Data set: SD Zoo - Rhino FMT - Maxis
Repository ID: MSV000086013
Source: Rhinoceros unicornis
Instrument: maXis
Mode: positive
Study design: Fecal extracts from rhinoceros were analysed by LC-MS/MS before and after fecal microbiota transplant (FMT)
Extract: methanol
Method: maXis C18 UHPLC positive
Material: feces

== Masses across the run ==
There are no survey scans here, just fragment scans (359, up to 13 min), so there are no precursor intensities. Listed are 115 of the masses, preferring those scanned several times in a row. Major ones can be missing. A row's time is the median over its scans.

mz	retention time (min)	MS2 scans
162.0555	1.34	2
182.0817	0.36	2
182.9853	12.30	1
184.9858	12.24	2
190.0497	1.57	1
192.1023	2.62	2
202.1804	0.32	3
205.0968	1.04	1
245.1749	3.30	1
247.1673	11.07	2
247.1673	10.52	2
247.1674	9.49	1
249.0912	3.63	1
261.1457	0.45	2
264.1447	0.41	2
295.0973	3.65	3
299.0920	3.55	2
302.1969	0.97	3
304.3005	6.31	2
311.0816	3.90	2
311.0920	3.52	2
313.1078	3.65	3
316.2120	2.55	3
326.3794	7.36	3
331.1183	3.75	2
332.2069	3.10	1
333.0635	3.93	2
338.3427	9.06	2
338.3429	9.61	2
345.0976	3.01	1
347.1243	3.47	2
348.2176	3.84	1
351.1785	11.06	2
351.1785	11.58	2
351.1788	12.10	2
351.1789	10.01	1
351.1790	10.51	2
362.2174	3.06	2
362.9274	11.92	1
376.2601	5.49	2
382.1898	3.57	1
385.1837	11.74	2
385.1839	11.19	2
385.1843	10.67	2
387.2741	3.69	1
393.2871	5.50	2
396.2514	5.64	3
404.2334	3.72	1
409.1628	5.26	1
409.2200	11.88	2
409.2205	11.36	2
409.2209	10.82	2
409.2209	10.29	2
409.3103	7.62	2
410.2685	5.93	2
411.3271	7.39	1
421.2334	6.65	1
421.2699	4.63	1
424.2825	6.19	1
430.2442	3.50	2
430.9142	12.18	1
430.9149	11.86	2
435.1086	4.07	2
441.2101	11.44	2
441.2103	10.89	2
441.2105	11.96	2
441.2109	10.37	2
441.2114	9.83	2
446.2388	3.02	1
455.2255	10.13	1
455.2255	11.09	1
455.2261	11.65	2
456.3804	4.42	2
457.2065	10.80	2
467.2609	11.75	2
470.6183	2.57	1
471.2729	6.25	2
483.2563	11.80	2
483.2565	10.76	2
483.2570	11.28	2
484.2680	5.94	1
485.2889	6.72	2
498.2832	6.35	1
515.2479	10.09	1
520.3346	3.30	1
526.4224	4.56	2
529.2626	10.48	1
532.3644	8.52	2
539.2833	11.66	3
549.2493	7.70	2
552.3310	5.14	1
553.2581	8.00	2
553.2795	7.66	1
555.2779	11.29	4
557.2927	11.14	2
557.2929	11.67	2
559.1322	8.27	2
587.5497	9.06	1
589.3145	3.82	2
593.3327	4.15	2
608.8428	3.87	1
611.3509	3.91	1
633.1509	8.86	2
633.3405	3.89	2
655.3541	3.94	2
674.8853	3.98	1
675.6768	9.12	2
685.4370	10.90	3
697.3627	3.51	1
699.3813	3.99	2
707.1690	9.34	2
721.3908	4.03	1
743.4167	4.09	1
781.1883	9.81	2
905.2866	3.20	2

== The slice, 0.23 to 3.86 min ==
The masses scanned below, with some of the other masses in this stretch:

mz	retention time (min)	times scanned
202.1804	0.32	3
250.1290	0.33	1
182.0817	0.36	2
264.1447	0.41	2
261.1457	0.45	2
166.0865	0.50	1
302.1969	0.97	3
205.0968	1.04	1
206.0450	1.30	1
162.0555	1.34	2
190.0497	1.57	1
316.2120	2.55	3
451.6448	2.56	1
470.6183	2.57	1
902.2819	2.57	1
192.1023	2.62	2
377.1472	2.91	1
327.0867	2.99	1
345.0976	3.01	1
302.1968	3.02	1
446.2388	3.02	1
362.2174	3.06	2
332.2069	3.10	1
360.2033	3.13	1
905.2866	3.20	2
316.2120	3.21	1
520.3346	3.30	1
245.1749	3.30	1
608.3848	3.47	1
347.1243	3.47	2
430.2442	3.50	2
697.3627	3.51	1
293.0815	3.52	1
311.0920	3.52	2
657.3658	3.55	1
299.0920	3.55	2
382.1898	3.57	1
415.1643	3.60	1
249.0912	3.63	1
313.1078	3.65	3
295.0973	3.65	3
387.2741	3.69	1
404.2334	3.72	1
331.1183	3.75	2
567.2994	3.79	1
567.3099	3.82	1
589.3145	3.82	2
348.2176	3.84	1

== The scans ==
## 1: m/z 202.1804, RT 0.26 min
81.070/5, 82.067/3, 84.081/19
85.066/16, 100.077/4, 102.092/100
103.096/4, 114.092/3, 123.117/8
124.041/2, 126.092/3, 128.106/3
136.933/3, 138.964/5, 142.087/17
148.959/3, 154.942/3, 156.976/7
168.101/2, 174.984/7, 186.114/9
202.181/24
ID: Tentatively 4-Hydroxy-1-(2-hydroxyethyl)-2,2,6,6-tetramethylpiperidine, CC1(C)CC(O)CC(C)(C)N1CCO (C11H23NO2, [M+H]+).
Candidates for C11H23NO2 [M+H]+, with the chance of each:
- 0.51 4-Hydroxy-1-(2-hydroxyethyl)-2,2,6,6-tetramethylpiperidine, CC1(C)CC(O)CC(C)(C)N1CCO
- 0.03 1-(2-hydroxyethyl)-2,2,5,5-tetramethylpiperidin-4-ol, CC1(C)CN(CCO)C(C)(C)CC1O
- 0.46 none of these
Assigned peaks:
- 81.070 C6H9+
- 84.081 C5H10N+
- 85.066 C5H9O+
- 102.092 C5H12NO+
- 123.117 C9H15+
- 202.181 precursor

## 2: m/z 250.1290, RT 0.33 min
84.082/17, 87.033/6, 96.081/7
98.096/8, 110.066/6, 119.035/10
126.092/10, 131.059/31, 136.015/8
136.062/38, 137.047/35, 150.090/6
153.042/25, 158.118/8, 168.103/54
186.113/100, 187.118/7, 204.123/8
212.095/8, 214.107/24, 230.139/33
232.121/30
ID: Likely formula C10H19NO6 ([M+H]+, ion C10H20NO6+). A better scan would help confirm this.
Assigned peaks:
- 84.082 C5H10N+
- 96.081 C6H10N+
- 98.096 C6H12N+
- 119.035 C4H7O4+
- 126.092 C7H12NO+
- 158.118 C8H16NO2+ loss of C2H4O4
- 168.103 C9H14NO2+
- 186.113 C9H16NO3+ loss of CH2O2 + H2O
- 204.123 C9H18NO4+ loss of CH2O2

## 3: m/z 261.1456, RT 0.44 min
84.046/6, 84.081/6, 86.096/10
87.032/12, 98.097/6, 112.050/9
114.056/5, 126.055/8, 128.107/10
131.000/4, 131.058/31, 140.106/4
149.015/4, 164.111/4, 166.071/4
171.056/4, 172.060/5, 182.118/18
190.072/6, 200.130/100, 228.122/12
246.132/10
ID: Tentative composition C11H21N2O5+.
Assigned peaks:
- 84.081 C5H10N+
- 86.096 C5H12N+
- 98.097 C6H12N+
- 114.056 C5H8NO2+
- 126.055 C6H8NO2+
- 128.107 C7H14NO+
- 166.071 C5H12NO5+ loss of C6H9N
- 172.060 C7H10NO4+ loss of C4H11NO
- 182.118 C10H16NO2+ loss of CH5NO3
- 190.072 C7H12NO5+ loss of C4H9N
- 200.130 C10H18NO3+ loss of CH3NO2

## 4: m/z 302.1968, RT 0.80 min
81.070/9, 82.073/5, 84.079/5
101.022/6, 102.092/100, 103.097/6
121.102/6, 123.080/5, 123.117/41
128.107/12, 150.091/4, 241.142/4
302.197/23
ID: Tentatively CC1(C)CC(OC(=O)CCC(=O)O)CC(C)(C)N1CCO (C15H27NO5, [M+H]+).
Candidates for C15H27NO5 [M+H]+, with the chance of each:
- 0.64 CC1(C)CC(OC(=O)CCC(=O)O)CC(C)(C)N1CCO
- 0.05 CC1(C)CC(O)CC(C)(C)N1CCOC(=O)CCC(=O)O
- 0.04 CCON1C(C)(C)CC(OC(=O)CCC(=O)O)CC1(C)C
- 0.03 CC(O)N1C(C)(C)CC(OC(=O)CCC(=O)O)CC1(C)C
- 0.24 none of these
Assigned peaks:
- 81.070 C6H9+
- 102.092 C5H12NO+
- 121.102 C9H13+
- 123.080 C8H11O+
- 123.117 C9H15+
- 128.107 C7H14NO+
- 302.197 precursor

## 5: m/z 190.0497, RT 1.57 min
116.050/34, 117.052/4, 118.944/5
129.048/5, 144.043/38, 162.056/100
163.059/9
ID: Likely Kynurenic acid, O=C(O)c1cc(=O)c2ccccc2[nH]1 (C10H7NO3, [M+H]+). Likely class: Quinolines and derivatives.
Candidates for C10H7NO3 [M+H]+, with the chance of each:
- 0.71 Kynurenic acid, O=C(O)c1cc(=O)c2ccccc2[nH]1
- 0.05 8-hydroxy-2-quinolinecarboxylic acid, O=C(O)c1ccc2cccc(O)c2n1
- 0.24 none of these
Assigned peaks:
- 116.050 C8H6N+ loss of C2H2O3
- 162.056 C9H8NO2+ loss of CO

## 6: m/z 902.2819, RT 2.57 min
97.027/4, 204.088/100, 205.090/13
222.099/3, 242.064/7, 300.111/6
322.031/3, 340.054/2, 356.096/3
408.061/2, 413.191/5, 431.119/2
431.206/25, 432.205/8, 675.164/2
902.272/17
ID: Tentative composition C35H49N7O19P+.

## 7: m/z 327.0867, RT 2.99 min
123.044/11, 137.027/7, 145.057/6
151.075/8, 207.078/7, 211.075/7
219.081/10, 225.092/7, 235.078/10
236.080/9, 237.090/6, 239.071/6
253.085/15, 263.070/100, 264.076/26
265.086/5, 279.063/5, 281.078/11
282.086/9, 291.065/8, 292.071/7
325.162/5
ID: The ion is C18H15O6+. A better scan would help confirm this.

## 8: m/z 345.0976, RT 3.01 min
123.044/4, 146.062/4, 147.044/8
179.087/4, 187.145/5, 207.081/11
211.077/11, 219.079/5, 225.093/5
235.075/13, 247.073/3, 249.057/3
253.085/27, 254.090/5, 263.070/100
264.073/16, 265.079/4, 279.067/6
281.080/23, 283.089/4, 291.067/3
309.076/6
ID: The ion is C18H17O7+. A better scan would help confirm this.
Assigned peaks:
- 179.087 C14H11+
- 207.081 C15H11O+
- 211.077 C14H11O2+
- 263.070 C17H11O3+
- 279.067 C17H11O4+
- 309.076 C18H13O5+ loss of 2 H2O

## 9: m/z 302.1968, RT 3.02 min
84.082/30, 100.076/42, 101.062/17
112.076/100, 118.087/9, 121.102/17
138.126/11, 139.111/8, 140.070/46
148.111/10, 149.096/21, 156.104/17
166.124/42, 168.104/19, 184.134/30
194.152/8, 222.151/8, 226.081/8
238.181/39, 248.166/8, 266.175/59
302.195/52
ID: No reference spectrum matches. Formula: undetermined. Losses from the precursor: 2 H2O to 266.175, CH2O2 + H2O to 238.181. Low-mass fragments fit 166.124 C10H16NO+, 121.102 C9H13+, 118.087 C5H12NO2+, 112.076 C6H10NO+, 100.076 C5H10NO+, 84.082 C5H10N+. Possible markers: 84.082 (lysine or pipecolate immonium).

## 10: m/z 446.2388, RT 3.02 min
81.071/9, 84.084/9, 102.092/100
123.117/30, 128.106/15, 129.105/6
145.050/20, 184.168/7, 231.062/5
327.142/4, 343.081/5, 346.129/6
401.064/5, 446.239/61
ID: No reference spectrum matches. Formula: undetermined. Low-mass fragments fit 145.050 C6H9O4+, 123.117 C9H15+, 102.092 C5H12NO+, 81.071 C6H9+.

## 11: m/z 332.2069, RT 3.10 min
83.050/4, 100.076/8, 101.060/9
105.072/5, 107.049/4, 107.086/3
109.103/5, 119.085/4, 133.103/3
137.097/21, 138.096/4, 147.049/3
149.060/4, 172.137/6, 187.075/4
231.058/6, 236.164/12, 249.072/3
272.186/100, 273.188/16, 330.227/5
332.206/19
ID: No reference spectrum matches. Candidate ion formulas, none certain: C16H30NO6+, score 0.53. Under C16H30NO6+: assigned ions: 272.186 C14H26NO4+, 137.097 C9H13O+, 109.103 C8H13+, 101.060 C5H9O2+, 100.076 C5H10NO+, 83.050 C5H7O+. Losses from the precursor: C2H4O2 to 272.186.

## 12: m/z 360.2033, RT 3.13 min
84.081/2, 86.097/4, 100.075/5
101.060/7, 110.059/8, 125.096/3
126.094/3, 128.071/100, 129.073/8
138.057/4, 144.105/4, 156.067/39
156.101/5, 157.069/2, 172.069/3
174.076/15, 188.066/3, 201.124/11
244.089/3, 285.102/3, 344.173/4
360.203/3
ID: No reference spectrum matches. Formula: undetermined. Low-mass fragments fit 156.067 C7H10NO3+, 128.071 C6H10NO2+, 101.060 C5H9O2+.

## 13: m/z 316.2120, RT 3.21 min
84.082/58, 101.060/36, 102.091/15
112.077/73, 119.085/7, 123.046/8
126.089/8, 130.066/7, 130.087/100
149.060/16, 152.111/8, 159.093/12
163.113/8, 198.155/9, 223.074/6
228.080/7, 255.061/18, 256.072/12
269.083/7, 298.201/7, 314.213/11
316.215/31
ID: Likely formula C16H29NO5 ([M+H]+, ion C16H30NO5+).
Assigned peaks:
- 84.082 C5H10N+
- 101.060 C5H9O2+
- 102.091 C5H12NO+
- 112.077 C6H10NO+
- 119.085 C9H11+
- 130.066 C9H8N+
- 130.087 C6H12NO2+
- 149.060 C9H9O2+
- 163.113 C11H15O+

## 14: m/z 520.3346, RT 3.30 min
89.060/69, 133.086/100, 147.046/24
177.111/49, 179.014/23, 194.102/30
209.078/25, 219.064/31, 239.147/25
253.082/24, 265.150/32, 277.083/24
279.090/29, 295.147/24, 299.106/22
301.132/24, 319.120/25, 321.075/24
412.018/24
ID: Tentative composition C22H50NO12+.

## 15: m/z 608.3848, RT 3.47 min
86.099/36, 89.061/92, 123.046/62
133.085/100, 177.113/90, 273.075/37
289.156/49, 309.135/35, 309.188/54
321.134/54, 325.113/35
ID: Tentative composition C26H58NO14+.

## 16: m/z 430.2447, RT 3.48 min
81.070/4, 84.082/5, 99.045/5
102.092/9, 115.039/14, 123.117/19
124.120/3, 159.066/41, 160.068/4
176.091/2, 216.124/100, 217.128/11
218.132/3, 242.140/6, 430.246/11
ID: Likely COC(=O)CCC(=O)OCCN1C(C)(C)CC(OC(=O)CCC(=O)OC)CC1(C)C (C21H35NO8, [M+H]+). Likely class: Carboxylic acids and derivatives.
Candidates for C21H35NO8 [M+H]+, with the chance of each:
- 0.78 COC(=O)CCC(=O)OCCN1C(C)(C)CC(OC(=O)CCC(=O)OC)CC1(C)C
- 0.22 none of these
Assigned peaks:
- 99.045 C5H7O2+
- 102.092 C5H12NO+
- 115.039 C5H7O3+ (piece *C(=O)CCC(=O)OC)
- 123.117 C9H15+
- 159.066 C7H11O4+ (piece *CCOC(=O)CCC(=O)OC)
- 216.124 C10H18NO4+
- 242.140 C12H20NO4+

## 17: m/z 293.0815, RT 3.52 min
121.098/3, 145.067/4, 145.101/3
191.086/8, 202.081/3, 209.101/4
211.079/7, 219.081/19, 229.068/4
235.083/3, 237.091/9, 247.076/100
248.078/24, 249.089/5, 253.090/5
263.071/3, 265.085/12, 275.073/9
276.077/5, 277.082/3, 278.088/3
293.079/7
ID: Tentative composition C18H13O4+. A better scan would help confirm this.
Assigned peaks:
- 191.086 C15H11+
- 219.081 C16H11O+ loss of C2H2O3
- 237.091 C16H13O2+ loss of C2O2
- 247.076 C17H11O2+ loss of CH2O2
- 275.073 C18H11O3+ loss of H2O
- 293.079 precursor

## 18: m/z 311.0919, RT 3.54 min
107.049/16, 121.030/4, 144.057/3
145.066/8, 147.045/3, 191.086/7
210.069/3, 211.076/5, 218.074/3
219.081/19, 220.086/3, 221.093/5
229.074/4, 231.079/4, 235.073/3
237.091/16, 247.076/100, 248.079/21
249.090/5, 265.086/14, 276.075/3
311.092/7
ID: Likely formula C18H14O5 ([M+H]+, ion C18H15O5+).
Assigned peaks:
- 107.049 C7H7O+
- 145.066 C10H9O+
- 191.086 C15H11+
- 211.076 C14H11O2+
- 219.081 C16H11O+ loss of C2H4O4
- 237.091 C16H13O2+ loss of C2H2O3
- 247.076 C17H11O2+ loss of CH2O2 + H2O
- 265.086 C17H13O3+ loss of CH2O2
- 311.092 precursor

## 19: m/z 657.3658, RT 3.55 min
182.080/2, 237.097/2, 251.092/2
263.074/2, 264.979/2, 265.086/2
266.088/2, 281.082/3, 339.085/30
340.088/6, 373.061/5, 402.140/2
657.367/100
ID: Tentatively HO-PEG14-OH, OCCOCCOCCOCCOCCOCCOCCOCCOCCOCCOCCOCCOCCOCCO (C28H58O15, [M+Na]+). This ion alone may not settle the call.
Assigned peaks:
- 251.092 C13H15O5+
- 263.074 C8H16NaO8+
- 265.086 C17H13O3+
- 281.082 C17H13O4+
- 373.061 C9H18NaO14+
- 657.367 precursor

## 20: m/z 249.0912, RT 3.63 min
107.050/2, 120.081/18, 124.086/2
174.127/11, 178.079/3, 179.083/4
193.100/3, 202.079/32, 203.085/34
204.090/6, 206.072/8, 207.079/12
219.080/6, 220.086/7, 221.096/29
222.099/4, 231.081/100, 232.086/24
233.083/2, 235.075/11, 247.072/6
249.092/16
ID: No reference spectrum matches. Formula: undetermined. Losses from the precursor: H2O to 231.081, CO to 221.096, CH2O2 to 203.085. Low-mass fragments fit 120.081 C8H10N+. Possible markers: 120.081 (phenylalanine immonium).

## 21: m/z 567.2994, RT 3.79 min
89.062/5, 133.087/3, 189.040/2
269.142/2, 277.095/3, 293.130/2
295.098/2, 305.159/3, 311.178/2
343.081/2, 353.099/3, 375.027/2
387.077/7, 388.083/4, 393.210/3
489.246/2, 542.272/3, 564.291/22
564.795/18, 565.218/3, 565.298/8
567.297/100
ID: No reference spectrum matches. Formula: undetermined.

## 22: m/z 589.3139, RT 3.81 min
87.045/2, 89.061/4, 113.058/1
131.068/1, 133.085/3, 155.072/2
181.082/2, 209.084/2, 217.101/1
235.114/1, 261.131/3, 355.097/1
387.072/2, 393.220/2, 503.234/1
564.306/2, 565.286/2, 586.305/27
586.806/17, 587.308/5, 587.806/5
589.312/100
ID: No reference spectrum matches. Formula: undetermined. Low-mass fragments fit 155.072 C8H11O3+, 87.045 C4H7O2+.

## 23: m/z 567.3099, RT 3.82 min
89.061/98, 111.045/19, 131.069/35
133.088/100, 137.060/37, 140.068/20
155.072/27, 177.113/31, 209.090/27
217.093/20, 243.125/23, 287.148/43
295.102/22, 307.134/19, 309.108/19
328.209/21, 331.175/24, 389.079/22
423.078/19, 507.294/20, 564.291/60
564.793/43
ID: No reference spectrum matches. Formula: undetermined. Low-mass fragments fit 111.045 C6H7O2+, 89.061 C4H9O2+. Possible markers: 89.061 (polyethylene glycol unit).

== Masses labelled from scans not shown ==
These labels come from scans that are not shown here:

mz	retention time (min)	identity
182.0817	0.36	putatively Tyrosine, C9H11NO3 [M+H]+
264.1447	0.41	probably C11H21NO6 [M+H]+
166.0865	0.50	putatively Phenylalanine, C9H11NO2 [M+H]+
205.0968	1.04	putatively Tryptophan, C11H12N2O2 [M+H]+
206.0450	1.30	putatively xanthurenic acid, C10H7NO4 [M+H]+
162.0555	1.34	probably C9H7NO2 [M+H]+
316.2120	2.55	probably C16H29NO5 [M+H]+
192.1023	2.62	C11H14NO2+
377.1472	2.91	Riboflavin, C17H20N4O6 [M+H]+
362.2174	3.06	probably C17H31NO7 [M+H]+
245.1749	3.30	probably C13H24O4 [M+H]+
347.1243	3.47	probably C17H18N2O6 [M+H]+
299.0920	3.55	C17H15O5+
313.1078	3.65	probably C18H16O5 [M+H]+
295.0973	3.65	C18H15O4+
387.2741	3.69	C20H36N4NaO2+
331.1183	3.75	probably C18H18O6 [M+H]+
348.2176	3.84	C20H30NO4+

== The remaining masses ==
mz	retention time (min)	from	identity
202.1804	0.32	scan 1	tentatively 4-Hydroxy-1-(2-hydroxyethyl)-2,2,6,6-tetramethylpiperidine, C11H23NO2 [M+H]+, usually a lab contaminant
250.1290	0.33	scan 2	probably C10H19NO6 [M+H]+
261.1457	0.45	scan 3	tentatively C11H21N2O5+
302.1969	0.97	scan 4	tentatively CC1(C)CC(OC(=O)CCC(=O)O)CC(C)(C)N1CCO, C15H27NO5 [M+H]+, usually a lab contaminant
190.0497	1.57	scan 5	likely Kynurenic acid, C10H7NO3 [M+H]+
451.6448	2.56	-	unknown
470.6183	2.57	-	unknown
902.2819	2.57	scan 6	tentatively C35H49N7O19P+
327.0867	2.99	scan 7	probably C18H15O6+
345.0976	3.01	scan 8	probably C18H17O7+
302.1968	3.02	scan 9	unknown
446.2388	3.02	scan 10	unknown
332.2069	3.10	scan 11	unknown
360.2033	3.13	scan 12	unknown
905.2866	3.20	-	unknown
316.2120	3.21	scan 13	probably C16H29NO5 [M+H]+
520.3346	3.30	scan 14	tentatively C22H50NO12+
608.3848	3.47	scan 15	tentatively C26H58NO14+
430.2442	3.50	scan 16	likely COC(=O)CCC(=O)OCCN1C(C)(C)CC(OC(=O)CCC(=O)OC)CC1(C)C, C21H35NO8 [M+H]+, usually a lab contaminant
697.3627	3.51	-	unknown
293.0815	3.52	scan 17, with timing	probably [M+H-H2O]+ of the molecule that gives 311.0920 (C18H14O5)
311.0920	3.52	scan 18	probably C18H14O5 [M+H]+
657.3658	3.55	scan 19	tentatively HO-PEG14-OH, C28H58O15 [M+Na]+, usually a lab contaminant
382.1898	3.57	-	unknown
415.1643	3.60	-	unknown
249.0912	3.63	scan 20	unknown
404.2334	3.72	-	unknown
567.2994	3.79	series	likely a PEG-type polymer or detergent, one of a series with steps of C2H4O
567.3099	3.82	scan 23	unknown
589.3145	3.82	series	likely a PEG-type polymer or detergent, one of a series with steps of C2H4O

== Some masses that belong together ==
- At 3.52 min, 2 masses probably come from one molecule, C18H14O5: 311.0920 [M+H]+ and 293.0815 [M+H-H2O]+.